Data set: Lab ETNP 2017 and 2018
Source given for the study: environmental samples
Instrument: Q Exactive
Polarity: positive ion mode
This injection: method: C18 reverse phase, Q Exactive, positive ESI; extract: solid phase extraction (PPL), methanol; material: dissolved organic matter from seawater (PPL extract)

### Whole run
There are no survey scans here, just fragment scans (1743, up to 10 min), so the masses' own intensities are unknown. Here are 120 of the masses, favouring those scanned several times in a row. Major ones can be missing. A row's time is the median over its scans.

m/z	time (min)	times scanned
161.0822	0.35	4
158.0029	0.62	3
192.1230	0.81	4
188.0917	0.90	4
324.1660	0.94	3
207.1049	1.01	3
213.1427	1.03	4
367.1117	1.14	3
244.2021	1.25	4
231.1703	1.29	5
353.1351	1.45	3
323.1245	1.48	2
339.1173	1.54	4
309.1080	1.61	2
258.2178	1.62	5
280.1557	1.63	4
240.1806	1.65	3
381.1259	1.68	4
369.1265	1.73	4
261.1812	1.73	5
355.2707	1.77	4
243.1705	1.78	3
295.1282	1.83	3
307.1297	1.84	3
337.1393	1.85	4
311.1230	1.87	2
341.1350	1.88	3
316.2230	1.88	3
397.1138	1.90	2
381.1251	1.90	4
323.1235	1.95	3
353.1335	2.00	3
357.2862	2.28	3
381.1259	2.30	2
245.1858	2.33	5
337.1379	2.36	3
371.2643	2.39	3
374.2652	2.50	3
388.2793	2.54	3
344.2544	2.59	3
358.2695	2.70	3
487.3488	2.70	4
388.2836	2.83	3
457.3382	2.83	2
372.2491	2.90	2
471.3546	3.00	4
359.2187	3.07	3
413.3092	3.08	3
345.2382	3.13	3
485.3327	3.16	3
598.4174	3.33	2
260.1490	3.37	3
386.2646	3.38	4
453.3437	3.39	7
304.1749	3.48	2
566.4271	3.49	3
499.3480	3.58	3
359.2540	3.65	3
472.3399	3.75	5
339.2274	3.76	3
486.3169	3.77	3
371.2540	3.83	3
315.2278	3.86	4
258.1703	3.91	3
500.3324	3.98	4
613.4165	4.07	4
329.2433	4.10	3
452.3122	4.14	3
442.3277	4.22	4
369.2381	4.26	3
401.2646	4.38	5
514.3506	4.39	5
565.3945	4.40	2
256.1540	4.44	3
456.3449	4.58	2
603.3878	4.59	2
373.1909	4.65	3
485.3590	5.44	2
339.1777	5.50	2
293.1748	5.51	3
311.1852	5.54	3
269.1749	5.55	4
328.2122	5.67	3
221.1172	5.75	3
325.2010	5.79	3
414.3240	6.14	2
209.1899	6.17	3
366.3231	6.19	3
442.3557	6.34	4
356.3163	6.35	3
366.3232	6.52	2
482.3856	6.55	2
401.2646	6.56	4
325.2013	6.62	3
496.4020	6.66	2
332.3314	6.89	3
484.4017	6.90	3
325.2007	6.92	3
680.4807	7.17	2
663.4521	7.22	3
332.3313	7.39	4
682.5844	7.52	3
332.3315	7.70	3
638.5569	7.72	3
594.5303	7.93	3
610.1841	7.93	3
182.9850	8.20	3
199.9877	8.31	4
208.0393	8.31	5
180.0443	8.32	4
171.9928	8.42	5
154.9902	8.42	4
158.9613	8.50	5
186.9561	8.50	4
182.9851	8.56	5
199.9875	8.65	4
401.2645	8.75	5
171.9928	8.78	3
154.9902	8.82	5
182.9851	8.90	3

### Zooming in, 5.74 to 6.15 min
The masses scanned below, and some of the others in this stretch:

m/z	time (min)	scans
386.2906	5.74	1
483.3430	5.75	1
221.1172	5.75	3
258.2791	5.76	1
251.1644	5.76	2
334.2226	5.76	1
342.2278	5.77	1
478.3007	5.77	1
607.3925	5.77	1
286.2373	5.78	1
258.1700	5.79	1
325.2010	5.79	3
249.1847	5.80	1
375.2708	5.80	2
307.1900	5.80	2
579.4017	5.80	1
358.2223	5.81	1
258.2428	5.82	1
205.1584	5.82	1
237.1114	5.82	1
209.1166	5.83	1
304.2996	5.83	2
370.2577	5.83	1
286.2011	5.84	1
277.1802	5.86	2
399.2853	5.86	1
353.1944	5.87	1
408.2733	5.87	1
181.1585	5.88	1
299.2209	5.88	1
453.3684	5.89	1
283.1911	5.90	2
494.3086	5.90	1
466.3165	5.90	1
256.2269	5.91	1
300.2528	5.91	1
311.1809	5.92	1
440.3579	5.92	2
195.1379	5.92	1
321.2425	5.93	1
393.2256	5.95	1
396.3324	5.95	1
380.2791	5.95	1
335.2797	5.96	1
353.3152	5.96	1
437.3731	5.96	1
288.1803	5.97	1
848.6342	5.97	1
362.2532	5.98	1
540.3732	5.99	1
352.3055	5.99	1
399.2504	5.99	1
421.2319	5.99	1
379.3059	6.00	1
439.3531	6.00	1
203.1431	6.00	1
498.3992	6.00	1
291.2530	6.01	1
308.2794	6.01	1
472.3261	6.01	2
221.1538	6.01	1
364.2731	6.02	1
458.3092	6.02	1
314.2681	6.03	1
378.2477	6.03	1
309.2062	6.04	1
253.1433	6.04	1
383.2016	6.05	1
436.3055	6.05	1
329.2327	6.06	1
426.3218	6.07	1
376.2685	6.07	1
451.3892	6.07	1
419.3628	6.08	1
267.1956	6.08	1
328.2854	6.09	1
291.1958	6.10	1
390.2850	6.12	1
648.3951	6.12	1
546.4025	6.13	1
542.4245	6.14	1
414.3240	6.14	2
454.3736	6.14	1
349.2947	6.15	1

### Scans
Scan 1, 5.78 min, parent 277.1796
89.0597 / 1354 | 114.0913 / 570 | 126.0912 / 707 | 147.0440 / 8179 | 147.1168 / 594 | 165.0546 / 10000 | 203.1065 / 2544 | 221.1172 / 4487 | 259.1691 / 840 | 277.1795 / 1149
Composition C17H25O3+; not identified further.
Assigned peaks:
  147.0440: C9H7O2+
  147.1168: C11H15+
  165.0546: C9H9O3+
  203.1065: C13H15O2+ loss of C4H10O
  221.1172: C13H17O3+ loss of C4H8
  259.1691: C17H23O2+ loss of H2O
  277.1795: C17H25O3+ precursor

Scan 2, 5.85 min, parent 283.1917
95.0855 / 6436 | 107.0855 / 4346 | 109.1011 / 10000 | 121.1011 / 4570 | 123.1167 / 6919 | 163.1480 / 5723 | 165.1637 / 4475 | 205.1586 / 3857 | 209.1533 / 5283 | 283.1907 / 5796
Likely formula C16H26O4 ([M+H]+, ion C16H27O4+).
Assigned peaks:
  95.0855: C7H11+
  107.0855: C8H11+
  109.1011: C8H13+
  121.1011: C9H13+
  123.1167: C9H15+
  163.1480: C12H19+
  165.1637: C12H21+
  205.1586: C14H21O+ loss of C2H6O3
  209.1533: C13H21O2+ loss of C3H6O2
  283.1907: C16H27O4+ precursor

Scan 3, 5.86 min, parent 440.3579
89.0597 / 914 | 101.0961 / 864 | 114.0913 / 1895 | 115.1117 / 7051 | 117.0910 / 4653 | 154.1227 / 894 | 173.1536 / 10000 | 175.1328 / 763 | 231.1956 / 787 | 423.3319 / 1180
Likely formula C22H46O7 ([M+NH4]+, ion C22H50NO7+). Likely class: Organooxygen compounds.
Possible structures for C22H46O7 [M+NH4]+ (probability):
  24% CCCCOCC(C)OCC(C)OCC(C)OCC(C)OCC(C)OCC(C)O
  7% CCCCOC(C)COC(C)COC(C)COC(C)COC(C)COC(C)CO
  69% other
Assigned peaks:
  89.0597: C4H9O2+
  101.0961: C6H13O+
  115.1117: C7H15O+
  117.0910: C6H13O2+
  154.1227: C9H16NO+
  173.1536: C10H21O2+
  175.1328: C9H19O3+
  231.1956: C13H27O3+
  423.3319: C22H47O7+ loss of NH3

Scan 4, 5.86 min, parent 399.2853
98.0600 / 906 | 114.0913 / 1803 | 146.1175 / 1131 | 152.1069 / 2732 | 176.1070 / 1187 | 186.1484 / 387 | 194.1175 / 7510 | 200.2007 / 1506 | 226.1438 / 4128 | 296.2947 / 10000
Likely formula C21H38N2O5 ([M+H]+, ion C21H39N2O5+).
Assigned peaks:
  98.0600: C5H8NO+
  114.0913: C6H12NO+
  146.1175: C7H16NO2+
  152.1069: C9H14NO+
  176.1070: C11H14NO+
  194.1175: C11H16NO2+
  200.2007: C12H26NO+
  226.1438: C12H20NO3+
  296.2947: C19H38NO+

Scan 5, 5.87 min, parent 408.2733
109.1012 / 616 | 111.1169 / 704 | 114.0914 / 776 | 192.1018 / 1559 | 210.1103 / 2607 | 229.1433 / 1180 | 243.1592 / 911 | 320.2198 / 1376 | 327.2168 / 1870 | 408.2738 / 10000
Fragments with one fitting formula: 114.0914 C6H12NO+, 111.1169 C8H15+, 109.1012 C8H13+.

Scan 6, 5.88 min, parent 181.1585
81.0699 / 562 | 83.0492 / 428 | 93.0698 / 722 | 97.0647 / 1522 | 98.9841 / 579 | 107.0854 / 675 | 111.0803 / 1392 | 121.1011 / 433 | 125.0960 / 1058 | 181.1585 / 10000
Composition C12H21O+; not identified further.
Assigned peaks:
  81.0699: C6H9+
  83.0492: C5H7O+ loss of C7H14
  93.0698: C7H9+ loss of C5H12O
  97.0647: C6H9O+ loss of C6H12
  107.0854: C8H11+ loss of C4H10O
  111.0803: C7H11O+ loss of C5H10
  121.1011: C9H13+ loss of C3H8O
  125.0960: C8H13O+ loss of C4H8
  181.1585: C12H21O+ precursor

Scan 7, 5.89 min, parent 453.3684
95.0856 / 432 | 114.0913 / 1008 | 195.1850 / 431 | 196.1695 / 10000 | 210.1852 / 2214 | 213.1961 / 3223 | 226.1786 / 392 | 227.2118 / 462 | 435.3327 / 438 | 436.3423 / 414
Composition C26H49N2O4+; not identified further.
Assigned peaks:
  95.0856: C7H11+
  114.0913: C6H12NO+
  195.1850: C12H23N2+
  196.1695: C12H22NO+
  210.1852: C13H24NO+
  213.1961: C12H25N2O+
  227.2118: C13H27N2O+
  436.3423: C26H46NO4+ loss of NH3

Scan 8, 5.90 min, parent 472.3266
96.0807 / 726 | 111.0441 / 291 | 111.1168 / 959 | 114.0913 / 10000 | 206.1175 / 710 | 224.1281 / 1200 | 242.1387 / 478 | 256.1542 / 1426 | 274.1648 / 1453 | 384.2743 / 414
Likely formula C25H45NO7 ([M+H]+, ion C25H46NO7+). Likely class: Fatty Acyls.
Assigned peaks:
  96.0807: C6H10N+
  111.1168: C8H15+
  114.0913: C6H12NO+
  206.1175: C12H16NO2+
  224.1281: C12H18NO3+
  242.1387: C12H20NO4+
  256.1542: C13H22NO4+
  274.1648: C13H24NO5+
  384.2743: C21H38NO5+ loss of C4H8O2

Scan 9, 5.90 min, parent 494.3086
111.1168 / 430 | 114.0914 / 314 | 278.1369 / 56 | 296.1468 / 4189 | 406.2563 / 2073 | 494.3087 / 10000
Best ion formula, uncertain: C25H45NNaO7+.
Assigned peaks:
  111.1168: C8H15+
  114.0914: C6H12NO+
  296.1468: C13H23NNaO5+
  406.2563: C21H37NNaO5+ loss of C4H8O2
  494.3087: C25H45NNaO7+ precursor

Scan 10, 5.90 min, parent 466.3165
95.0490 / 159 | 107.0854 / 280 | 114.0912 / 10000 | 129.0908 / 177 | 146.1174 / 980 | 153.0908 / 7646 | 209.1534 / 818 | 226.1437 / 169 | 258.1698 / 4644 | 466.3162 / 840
Composition C26H44NO6+; not identified further.
Assigned peaks:
  114.0912: C6H12NO+
  146.1174: C7H16NO2+
  153.0908: C9H13O2+
  209.1534: C13H21O2+
  258.1698: C13H24NO4+
  466.3162: C26H44NO6+ precursor

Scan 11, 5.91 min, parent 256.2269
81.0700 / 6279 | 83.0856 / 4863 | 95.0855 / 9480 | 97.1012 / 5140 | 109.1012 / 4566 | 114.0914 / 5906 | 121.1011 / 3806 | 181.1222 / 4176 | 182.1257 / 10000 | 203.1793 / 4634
Composition C15H30NO2+; not identified further.
Assigned peaks:
  81.0700: C6H9+
  83.0856: C6H11+
  95.0855: C7H11+
  97.1012: C7H13+
  109.1012: C8H13+
  121.1011: C9H13+
  203.1793: C15H23+ loss of 2 H2O + NH3

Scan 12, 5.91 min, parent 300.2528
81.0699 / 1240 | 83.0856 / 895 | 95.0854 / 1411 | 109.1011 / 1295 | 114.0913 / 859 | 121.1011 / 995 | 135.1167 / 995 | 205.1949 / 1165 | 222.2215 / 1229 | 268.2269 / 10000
Composition C17H34NO3+; not identified further.
Assigned peaks:
  81.0699: C6H9+
  83.0856: C6H11+
  95.0854: C7H11+
  109.1011: C8H13+
  114.0913: C6H12NO+
  121.1011: C9H13+
  135.1167: C10H15+
  205.1949: C15H25+
  222.2215: C15H28N+ loss of C2H6O3
  268.2269: C16H30NO2+ loss of CH4O

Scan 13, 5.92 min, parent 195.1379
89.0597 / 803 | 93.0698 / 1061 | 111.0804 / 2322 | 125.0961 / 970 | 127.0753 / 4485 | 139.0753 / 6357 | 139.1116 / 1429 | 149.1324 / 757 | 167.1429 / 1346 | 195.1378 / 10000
Composition C12H19O2+; not identified further.
Assigned peaks:
  93.0698: C7H9+
  111.0804: C7H11O+ loss of C5H8O
  125.0961: C8H13O+ loss of C4H6O
  127.0753: C7H11O2+ loss of C5H8
  139.0753: C8H11O2+ loss of C4H8
  139.1116: C9H15O+ loss of C3H4O
  149.1324: C11H17+ loss of CH2O2
  167.1429: C11H19O+ loss of CO
  195.1378: C12H19O2+ precursor

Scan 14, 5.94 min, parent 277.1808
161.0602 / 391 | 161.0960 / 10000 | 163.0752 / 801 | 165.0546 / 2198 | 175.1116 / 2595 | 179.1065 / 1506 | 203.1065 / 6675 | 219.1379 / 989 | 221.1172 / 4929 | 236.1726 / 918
Composition C17H25O3+; not identified further.
Possible structures for C17H24O3 [M+H]+ (probability):
  10% CC(C)(C)C1=CC(=CC(=O)CO)C=C(C(C)(C)C)C1=O
  90% other
Assigned peaks:
  161.0960: C11H13O+
  163.0752: C10H11O2+
  165.0546: C9H9O3+
  175.1116: C12H15O+
  179.1065: C11H15O2+ loss of C6H10O
  203.1065: C13H15O2+ loss of C4H10O
  219.1379: C14H19O2+ loss of C3H6O
  221.1172: C13H17O3+ loss of C4H8

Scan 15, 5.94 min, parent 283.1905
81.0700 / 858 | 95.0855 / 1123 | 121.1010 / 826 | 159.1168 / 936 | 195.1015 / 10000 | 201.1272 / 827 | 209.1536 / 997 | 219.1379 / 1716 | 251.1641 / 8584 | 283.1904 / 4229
Likely formula C16H26O4 ([M+H]+, ion C16H27O4+).
Assigned peaks:
  81.0700: C6H9+
  95.0855: C7H11+
  121.1010: C9H13+
  195.1015: C11H15O3+ loss of C5H12O
  201.1272: C14H17O+
  209.1536: C13H21O2+ loss of C3H6O2
  219.1379: C14H19O2+
  251.1641: C15H23O3+ loss of CH4O
  283.1904: C16H27O4+ precursor

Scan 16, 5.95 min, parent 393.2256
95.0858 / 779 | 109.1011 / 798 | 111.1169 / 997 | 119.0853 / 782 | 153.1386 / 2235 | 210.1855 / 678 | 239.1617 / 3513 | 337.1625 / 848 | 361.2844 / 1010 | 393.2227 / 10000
Precursor loses C4H8 to 337.1625. Fragments with one fitting formula: 153.1386 C9H17N2+, 119.0853 C9H11+, 111.1169 C8H15+, 109.1011 C8H13+, 95.0858 C7H11+.

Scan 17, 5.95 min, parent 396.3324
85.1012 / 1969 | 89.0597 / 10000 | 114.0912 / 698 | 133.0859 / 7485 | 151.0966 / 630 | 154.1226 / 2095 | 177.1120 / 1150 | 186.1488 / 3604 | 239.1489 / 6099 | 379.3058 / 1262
Composition C20H46NO6+; not identified further. Likely class: Organooxygen compounds.
Assigned peaks:
  85.1012: C6H13+
  89.0597: C4H9O2+
  133.0859: C6H13O3+
  151.0966: C6H15O4+
  154.1226: C9H16NO+
  177.1120: C8H17O4+
  186.1488: C10H20NO2+
  239.1489: C10H23O6+
  379.3058: C20H43O6+ loss of NH3

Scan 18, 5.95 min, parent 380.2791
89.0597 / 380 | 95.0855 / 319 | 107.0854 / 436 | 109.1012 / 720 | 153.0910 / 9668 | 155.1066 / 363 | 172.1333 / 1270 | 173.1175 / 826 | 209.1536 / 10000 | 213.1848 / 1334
Composition C22H38NO4+; not identified further.
Assigned peaks:
  107.0854: C8H11+
  109.1012: C8H13+
  153.0910: C9H13O2+
  172.1333: C9H18NO2+
  173.1175: C9H17O3+
  209.1536: C13H21O2+
  213.1848: C13H25O2+

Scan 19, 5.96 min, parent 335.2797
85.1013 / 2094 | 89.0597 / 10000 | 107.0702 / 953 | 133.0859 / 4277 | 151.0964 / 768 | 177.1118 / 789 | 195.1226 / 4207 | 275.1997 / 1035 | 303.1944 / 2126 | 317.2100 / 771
Likely formula C18H38O5 ([M+H]+, ion C18H39O5+). Likely class: Organooxygen compounds.
Assigned peaks:
  85.1013: C6H13+
  107.0702: C4H11O3+
  151.0964: C6H15O4+
  195.1226: C8H19O5+

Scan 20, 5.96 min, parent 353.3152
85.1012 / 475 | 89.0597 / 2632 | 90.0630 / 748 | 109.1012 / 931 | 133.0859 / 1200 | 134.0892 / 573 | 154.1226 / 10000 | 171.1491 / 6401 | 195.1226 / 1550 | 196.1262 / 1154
Fragments with one fitting formula: 154.1226 C9H16NO+, 133.0859 C6H13O3+, 109.1012 C8H13+, 89.0597 C4H9O2+.

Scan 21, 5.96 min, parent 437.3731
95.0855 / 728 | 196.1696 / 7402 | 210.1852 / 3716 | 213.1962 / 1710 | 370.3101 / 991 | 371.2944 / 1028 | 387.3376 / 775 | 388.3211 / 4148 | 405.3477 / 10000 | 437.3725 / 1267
Composition C26H49N2O3+; not identified further.
Assigned peaks:
  95.0855: C7H11+
  196.1696: C12H22NO+
  210.1852: C13H24NO+
  213.1962: C12H25N2O+
  370.3101: C25H40NO+
  387.3376: C25H43N2O+
  388.3211: C25H42NO2+
  405.3477: C25H45N2O2+ loss of CH4O
  437.3725: C26H49N2O3+ precursor

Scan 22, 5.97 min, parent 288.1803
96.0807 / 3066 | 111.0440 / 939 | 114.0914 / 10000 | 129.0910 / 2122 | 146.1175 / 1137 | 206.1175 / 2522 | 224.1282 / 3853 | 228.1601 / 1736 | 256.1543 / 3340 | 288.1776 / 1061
Likely formula C14H25NO5 ([M+H]+, ion C14H26NO5+).
Possible structures for C14H25NO5 [M+H]+ (probability):
  10% COC(=O)CCCCCNC(=O)CCCCCC(=O)O (in silico)
  5% COC(=O)CCCCCNC(=O)CCCCC(=O)OC (in silico)
  85% other
Assigned peaks:
  96.0807: C6H10N+
  111.0440: C6H7O2+
  114.0914: C6H12NO+
  129.0910: C7H13O2+
  146.1175: C7H16NO2+
  206.1175: C12H16NO2+
  224.1282: C12H18NO3+
  228.1601: C12H22NO3+ loss of C2H4O2
  256.1543: C13H22NO4+ loss of CH4O
  288.1776: C14H26NO5+ precursor

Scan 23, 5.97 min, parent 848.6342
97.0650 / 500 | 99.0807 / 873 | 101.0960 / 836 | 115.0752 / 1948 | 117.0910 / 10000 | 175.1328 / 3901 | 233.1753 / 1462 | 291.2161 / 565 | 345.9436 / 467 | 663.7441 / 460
Likely CC(O)COC(C)COC(C)COC(C)COC(C)COC(C)COC(C)COC(C)COC(C)COC(C)COC(C)COC(C)COC(C)COC(C)CO (C42H86O15, [M+NH4]+).
Possible structures for C42H86O15 [M+NH4]+ (probability):
  78% CC(O)COC(C)COC(C)COC(C)COC(C)COC(C)COC(C)COC(C)COC(C)COC(C)COC(C)COC(C)COC(C)COC(C)CO
  22% other
Assigned peaks:
  97.0650: C6H9O+
  99.0807: C6H11O+
  101.0960: C6H13O+
  115.0752: C6H11O2+
  117.0910: C6H13O2+
  175.1328: C9H19O3+
  233.1753: C12H25O4+
  291.2161: C15H31O5+

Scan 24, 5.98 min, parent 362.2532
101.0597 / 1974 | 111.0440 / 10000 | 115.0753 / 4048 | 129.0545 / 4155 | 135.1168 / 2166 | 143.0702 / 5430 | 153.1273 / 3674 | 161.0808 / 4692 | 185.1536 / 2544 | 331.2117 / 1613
Composition C18H36NO6+; not identified further. Likely class: Fatty Acyls.
Assigned peaks:
  101.0597: C5H9O2+
  111.0440: C6H7O2+
  115.0753: C6H11O2+
  129.0545: C6H9O3+
  135.1168: C10H15+
  143.0702: C7H11O3+
  153.1273: C10H17O+
  161.0808: C7H13O4+
  185.1536: C11H21O2+
  331.2117: C17H31O6+ loss of CH5N

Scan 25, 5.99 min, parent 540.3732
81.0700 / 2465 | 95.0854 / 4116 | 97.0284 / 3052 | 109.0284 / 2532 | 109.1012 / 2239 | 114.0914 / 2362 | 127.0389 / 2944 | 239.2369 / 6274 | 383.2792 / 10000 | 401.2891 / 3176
Composition C26H54NO10+; not identified further.
Assigned peaks:
  81.0700: C6H9+
  95.0854: C7H11+
  97.0284: C5H5O2+
  109.0284: C6H5O2+
  109.1012: C8H13+
  127.0389: C6H7O3+
  239.2369: C16H31O+

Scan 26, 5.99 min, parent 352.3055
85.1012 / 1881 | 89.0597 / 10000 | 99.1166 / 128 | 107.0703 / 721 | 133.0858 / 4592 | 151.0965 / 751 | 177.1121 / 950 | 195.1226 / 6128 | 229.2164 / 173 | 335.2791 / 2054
Appears at about the same time as scan 19, and together they fit one molecule, C18H38O5, as [M+H]+ there and [M+NH4]+ here. The ion is then C18H42NO5+.
Possible structures for C18H38O5 [M+NH4]+ (probability):
  37% 2-[2-[2-(2-decoxyethoxy)ethoxy]ethoxy]ethanol, CCCCCCCCCCOCCOCCOCCOCCO
  5% 2-[2-[2-[2-(8-methylnonoxy)ethoxy]ethoxy]ethoxy]ethanol, CC(C)CCCCCCCOCCOCCOCCOCCO
  58% other
Assigned peaks:
  85.1012: C6H13+
  107.0703: C4H11O3+
  151.0965: C6H15O4+
  195.1226: C8H19O5+
  335.2791: C18H39O5+ loss of NH3

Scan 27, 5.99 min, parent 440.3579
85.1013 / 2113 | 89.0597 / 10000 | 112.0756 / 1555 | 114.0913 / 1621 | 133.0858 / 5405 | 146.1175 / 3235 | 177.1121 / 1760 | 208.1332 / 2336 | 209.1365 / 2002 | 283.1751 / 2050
Composition C25H47N2O4+; not identified further. What was isolated is the M+1 isotope of that ion.

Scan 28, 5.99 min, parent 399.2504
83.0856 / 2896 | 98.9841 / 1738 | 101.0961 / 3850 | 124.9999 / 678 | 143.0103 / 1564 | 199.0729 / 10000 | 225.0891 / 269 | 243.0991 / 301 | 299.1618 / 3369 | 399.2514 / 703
Level 2: Tri(butoxyethyl)phosphate | C18H39O7P | [M+H]+ | CCCCOCCOP(=O)(OCCOCCCC)OCCOCCCC. Compound class: Organic acids and derivatives / Organic phosphoric acids and derivatives.
Assigned peaks:
  83.0856: C6H11+
  98.9841: H4O4P+
  101.0961: C6H13O+ (*CCOCCCC)
  124.9999: C2H6O4P+
  143.0103: C2H8O5P+
  199.0729: C6H16O5P+
  225.0891: C8H18O5P+
  243.0991: C8H20O6P+
  299.1618: C12H28O6P+ (*OP(=O)(OCCOCCCC)OCCOCCCC)
  399.2514: C18H40O7P+ precursor

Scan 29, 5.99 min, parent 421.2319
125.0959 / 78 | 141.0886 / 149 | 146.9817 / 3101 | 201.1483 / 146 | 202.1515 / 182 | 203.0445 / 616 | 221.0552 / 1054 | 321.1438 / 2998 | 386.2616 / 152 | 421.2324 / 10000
Appears at about the same time as scan 28, and together they fit one molecule, C18H39O7P, as [M+H]+ there and [M+Na]+ here. That would make the ion C18H39NaO7P+.
Possible structures for C18H39O7P [M+Na]+ (probability):
  17% Tri(butoxyethyl)phosphate, CCCCOCCOP(=O)(OCCOCCCC)OCCOCCCC
  83% other
Assigned peaks:
  141.0886: C6H14NaO2+
  146.9817: C2H5NaO4P+
  201.1483: C11H21O3+
  203.0445: C6H13NaO4P+
  221.0552: C6H15NaO5P+
  321.1438: C12H27NaO6P+
  421.2324: C18H39NaO7P+ precursor

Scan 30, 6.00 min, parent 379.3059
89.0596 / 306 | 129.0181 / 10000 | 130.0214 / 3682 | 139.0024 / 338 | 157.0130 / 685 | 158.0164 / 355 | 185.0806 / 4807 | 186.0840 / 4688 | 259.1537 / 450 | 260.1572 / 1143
Composition C20H43O6+; not identified further. This scan alone may not settle the call.

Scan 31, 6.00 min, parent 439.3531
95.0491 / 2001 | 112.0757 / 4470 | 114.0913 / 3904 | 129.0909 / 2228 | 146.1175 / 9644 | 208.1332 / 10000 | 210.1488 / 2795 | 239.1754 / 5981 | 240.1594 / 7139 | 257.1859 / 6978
Likely formula C25H46N2O4 ([M+H]+, ion C25H47N2O4+).
Assigned peaks:
  95.0491: C6H7O+
  112.0757: C6H10NO+
  114.0913: C6H12NO+
  129.0909: C7H13O2+
  146.1175: C7H16NO2+
  208.1332: C12H18NO2+
  210.1488: C12H20NO2+
  239.1754: C13H23N2O2+
  240.1594: C13H22NO3+
  257.1859: C13H25N2O3+

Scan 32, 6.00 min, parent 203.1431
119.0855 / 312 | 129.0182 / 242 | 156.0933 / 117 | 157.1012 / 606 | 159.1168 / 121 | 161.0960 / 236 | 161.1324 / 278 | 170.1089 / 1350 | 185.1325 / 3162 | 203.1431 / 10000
Composition C14H19O+; not identified further.
Assigned peaks:
  119.0855: C9H11+ loss of C5H8O
  157.1012: C12H13+ loss of C2H6O
  161.0960: C11H13O+ loss of C3H6
  161.1324: C12H17+ loss of C2H2O
  170.1089: C13H14+•
  185.1325: C14H17+ loss of H2O
  203.1431: C14H19O+ precursor

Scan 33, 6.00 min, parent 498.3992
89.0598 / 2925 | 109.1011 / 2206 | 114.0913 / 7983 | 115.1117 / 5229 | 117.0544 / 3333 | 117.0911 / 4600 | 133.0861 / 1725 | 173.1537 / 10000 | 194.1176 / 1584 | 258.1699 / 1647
Composition C25H56NO8+; not identified further. This scan alone may not settle the call.
Assigned peaks:
  89.0598: C4H9O2+
  109.1011: C8H13+
  115.1117: C7H15O+
  117.0544: C5H9O3+
  117.0911: C6H13O2+
  133.0861: C6H13O3+
  173.1537: C10H21O2+
  194.1176: C11H16NO2+
  258.1699: C13H24NO4+

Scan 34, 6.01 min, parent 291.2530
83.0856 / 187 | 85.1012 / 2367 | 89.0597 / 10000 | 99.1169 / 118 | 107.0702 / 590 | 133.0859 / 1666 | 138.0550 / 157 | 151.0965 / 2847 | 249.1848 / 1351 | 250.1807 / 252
Likely formula C16H34O4 ([M+H]+, ion C16H35O4+). Likely class: Organooxygen compounds.
Assigned peaks:
  85.1012: C6H13+
  107.0702: C4H11O3+
  151.0965: C6H15O4+

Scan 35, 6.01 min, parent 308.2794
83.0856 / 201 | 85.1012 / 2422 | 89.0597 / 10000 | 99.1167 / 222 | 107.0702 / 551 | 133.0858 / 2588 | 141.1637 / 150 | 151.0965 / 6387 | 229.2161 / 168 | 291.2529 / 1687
Elutes with scan 34, and the two masses fit one molecule, C16H34O4, as [M+H]+ there and [M+NH4]+ here. [M+NH4]+ of C16H34O4; a weak lead is 2-[2-(2-decoxyethoxy)ethoxy]ethanol, CCCCCCCCCCOCCOCCOCCO or something close to it. Likely class: Organooxygen compounds.
Assigned peaks:
  85.1012: C6H13+
  107.0702: C4H11O3+
  151.0965: C6H15O4+
  291.2529: C16H35O4+ loss of NH3

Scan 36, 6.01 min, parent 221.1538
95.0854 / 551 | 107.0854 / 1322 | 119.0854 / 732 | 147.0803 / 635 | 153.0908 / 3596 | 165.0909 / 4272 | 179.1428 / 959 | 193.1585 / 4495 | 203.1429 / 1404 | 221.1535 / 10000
Composition C14H21O2+; not identified further.
Assigned peaks:
  95.0854: C7H11+
  107.0854: C8H11+
  119.0854: C9H11+
  147.0803: C10H11O+ loss of C4H10O
  153.0908: C9H13O2+ loss of C5H8
  165.0909: C10H13O2+ loss of C4H8
  179.1428: C12H19O+ loss of C2H2O
  193.1585: C13H21O+ loss of CO
  203.1429: C14H19O+ loss of H2O
  221.1535: C14H21O2+ precursor

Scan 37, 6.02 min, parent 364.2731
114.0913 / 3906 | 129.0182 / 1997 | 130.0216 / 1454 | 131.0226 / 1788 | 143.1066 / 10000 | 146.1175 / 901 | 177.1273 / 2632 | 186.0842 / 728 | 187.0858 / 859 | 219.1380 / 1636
Fragments with one fitting formula: 146.1175 C7H16NO2+, 143.1066 C8H15O2+, 114.0913 C6H12NO+.

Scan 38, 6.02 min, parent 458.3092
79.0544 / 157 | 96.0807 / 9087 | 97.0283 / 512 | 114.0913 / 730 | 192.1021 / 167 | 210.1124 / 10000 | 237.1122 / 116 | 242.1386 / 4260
Candidate ion formulas, none certain: C24H44NO7+ 0.29. Fragments with one fitting formula: 114.0913 C6H12NO+, 97.0283 C5H5O2+, 96.0807 C6H10N+.

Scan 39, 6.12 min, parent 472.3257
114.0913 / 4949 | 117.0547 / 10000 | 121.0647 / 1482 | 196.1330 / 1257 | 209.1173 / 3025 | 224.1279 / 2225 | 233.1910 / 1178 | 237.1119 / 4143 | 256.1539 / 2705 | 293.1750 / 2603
Best ion formula, uncertain: C25H46NO7+. This scan alone may not settle the call.
Assigned peaks:
  117.0547: C5H9O3+
  121.0647: C8H9O+
  196.1330: C11H18NO2+
  209.1173: C12H17O3+
  224.1279: C12H18NO3+
  233.1910: C16H25O+
  237.1119: C13H17O4+
  256.1539: C13H22NO4+

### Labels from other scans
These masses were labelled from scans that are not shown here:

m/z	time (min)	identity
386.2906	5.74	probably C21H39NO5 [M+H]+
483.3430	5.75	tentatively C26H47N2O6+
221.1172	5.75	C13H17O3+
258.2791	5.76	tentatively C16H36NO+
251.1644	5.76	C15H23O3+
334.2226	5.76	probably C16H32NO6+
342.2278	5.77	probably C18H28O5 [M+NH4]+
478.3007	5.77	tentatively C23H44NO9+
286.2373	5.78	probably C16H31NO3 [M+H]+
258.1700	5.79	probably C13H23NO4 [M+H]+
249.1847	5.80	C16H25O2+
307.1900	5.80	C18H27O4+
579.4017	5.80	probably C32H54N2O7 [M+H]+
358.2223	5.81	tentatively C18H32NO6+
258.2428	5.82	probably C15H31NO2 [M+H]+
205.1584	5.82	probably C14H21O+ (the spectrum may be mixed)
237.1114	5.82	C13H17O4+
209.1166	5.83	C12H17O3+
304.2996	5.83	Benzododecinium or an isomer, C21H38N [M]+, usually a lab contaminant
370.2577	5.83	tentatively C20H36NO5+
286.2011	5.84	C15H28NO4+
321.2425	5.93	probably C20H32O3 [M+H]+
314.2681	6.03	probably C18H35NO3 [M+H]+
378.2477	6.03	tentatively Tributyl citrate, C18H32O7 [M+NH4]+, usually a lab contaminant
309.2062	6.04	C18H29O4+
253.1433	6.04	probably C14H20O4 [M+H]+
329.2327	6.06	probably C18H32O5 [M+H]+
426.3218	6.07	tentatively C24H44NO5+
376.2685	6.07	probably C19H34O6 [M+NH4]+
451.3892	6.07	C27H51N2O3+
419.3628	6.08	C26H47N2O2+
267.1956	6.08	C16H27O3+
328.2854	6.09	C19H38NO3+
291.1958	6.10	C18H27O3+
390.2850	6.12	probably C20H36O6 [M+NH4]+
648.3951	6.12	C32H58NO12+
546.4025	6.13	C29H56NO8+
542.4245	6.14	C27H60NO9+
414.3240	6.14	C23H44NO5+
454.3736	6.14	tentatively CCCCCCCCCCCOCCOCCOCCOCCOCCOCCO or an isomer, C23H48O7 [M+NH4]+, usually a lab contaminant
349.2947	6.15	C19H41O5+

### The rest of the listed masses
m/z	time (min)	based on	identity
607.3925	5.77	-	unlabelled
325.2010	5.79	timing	probably [M+H]+ of the molecule that gives 342.2278 (C18H28O5)
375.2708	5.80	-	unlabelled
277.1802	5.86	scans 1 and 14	C17H25O3+
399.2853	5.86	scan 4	probably C21H38N2O5 [M+H]+
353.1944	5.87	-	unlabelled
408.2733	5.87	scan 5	unlabelled
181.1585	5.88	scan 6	C12H21O+
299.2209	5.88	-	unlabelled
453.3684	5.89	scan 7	C26H49N2O4+
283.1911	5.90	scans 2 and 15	probably C16H26O4 [M+H]+
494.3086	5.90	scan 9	tentatively C25H45NNaO7+
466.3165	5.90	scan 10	C26H44NO6+
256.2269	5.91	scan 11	C15H30NO2+
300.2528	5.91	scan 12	C17H34NO3+
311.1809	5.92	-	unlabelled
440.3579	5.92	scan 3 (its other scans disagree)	probably C22H46O7 [M+NH4]+
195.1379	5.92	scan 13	C12H19O2+
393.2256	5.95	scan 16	unlabelled
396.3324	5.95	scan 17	C20H46NO6+
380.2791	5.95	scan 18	C22H38NO4+
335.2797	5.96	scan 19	probably C18H38O5 [M+H]+
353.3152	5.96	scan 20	unlabelled
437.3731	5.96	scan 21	C26H49N2O3+
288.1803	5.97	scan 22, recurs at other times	probably C14H25NO5 [M+H]+ (perhaps background, or a peak's tail)
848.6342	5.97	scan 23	likely CC(O)COC(C)COC(C)COC(C)COC(C)COC(C)COC(C)COC(C)COC(C)COC(C)COC(C)COC(C)COC(C)COC(C)CO, C42H86O15 [M+NH4]+, usually a lab contaminant
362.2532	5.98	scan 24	C18H36NO6+
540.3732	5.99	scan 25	C26H54NO10+
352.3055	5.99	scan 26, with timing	probably [M+NH4]+ of the molecule that gives 335.2797 (C18H38O5)
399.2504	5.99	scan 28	putatively Tri(butoxyethyl)phosphate, C18H39O7P [M+H]+, usually a lab contaminant
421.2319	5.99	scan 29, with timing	probably [M+Na]+ of the molecule that gives 399.2504 (putatively Tri(butoxyethyl)phosphate), usually a lab contaminant
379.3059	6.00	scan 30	probably C20H43O6+
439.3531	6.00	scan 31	probably C25H46N2O4 [M+H]+
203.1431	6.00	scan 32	C14H19O+
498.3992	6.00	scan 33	probably C25H56NO8+
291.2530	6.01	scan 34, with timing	probably [M+H]+ of the molecule that gives 308.2794 (tentatively 2-[2-(2-decoxyethoxy)ethoxy]ethanol or an isomer), usually a lab contaminant
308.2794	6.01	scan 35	tentatively 2-[2-(2-decoxyethoxy)ethoxy]ethanol or an isomer, C16H34O4 [M+NH4]+, usually a lab contaminant
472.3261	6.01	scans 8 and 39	probably C25H45NO7 [M+H]+
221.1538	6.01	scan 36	C14H21O2+
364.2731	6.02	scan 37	unlabelled
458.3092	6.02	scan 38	unlabelled
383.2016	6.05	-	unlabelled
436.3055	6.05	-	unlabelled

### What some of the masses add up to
- At 5.77 min, 2 masses probably come from one molecule, C18H28O5: 342.2278 [M+NH4]+ and 325.2010 [M+H]+.
- At 5.96 min, 2 masses probably come from one molecule, C18H38O5: 335.2797 [M+H]+ and 352.3055 [M+NH4]+.
- At 5.99 min, 2 masses probably come from one molecule, putatively Tri(butoxyethyl)phosphate (C18H39O7P), usually a lab contaminant: 399.2504 [M+H]+ and 421.2319 [M+Na]+.
- At 6.01 min, 2 masses probably come from one molecule, tentatively 2-[2-(2-decoxyethoxy)ethoxy]ethanol or an isomer (C16H34O4), usually a lab contaminant: 308.2794 [M+NH4]+ and 291.2530 [M+H]+.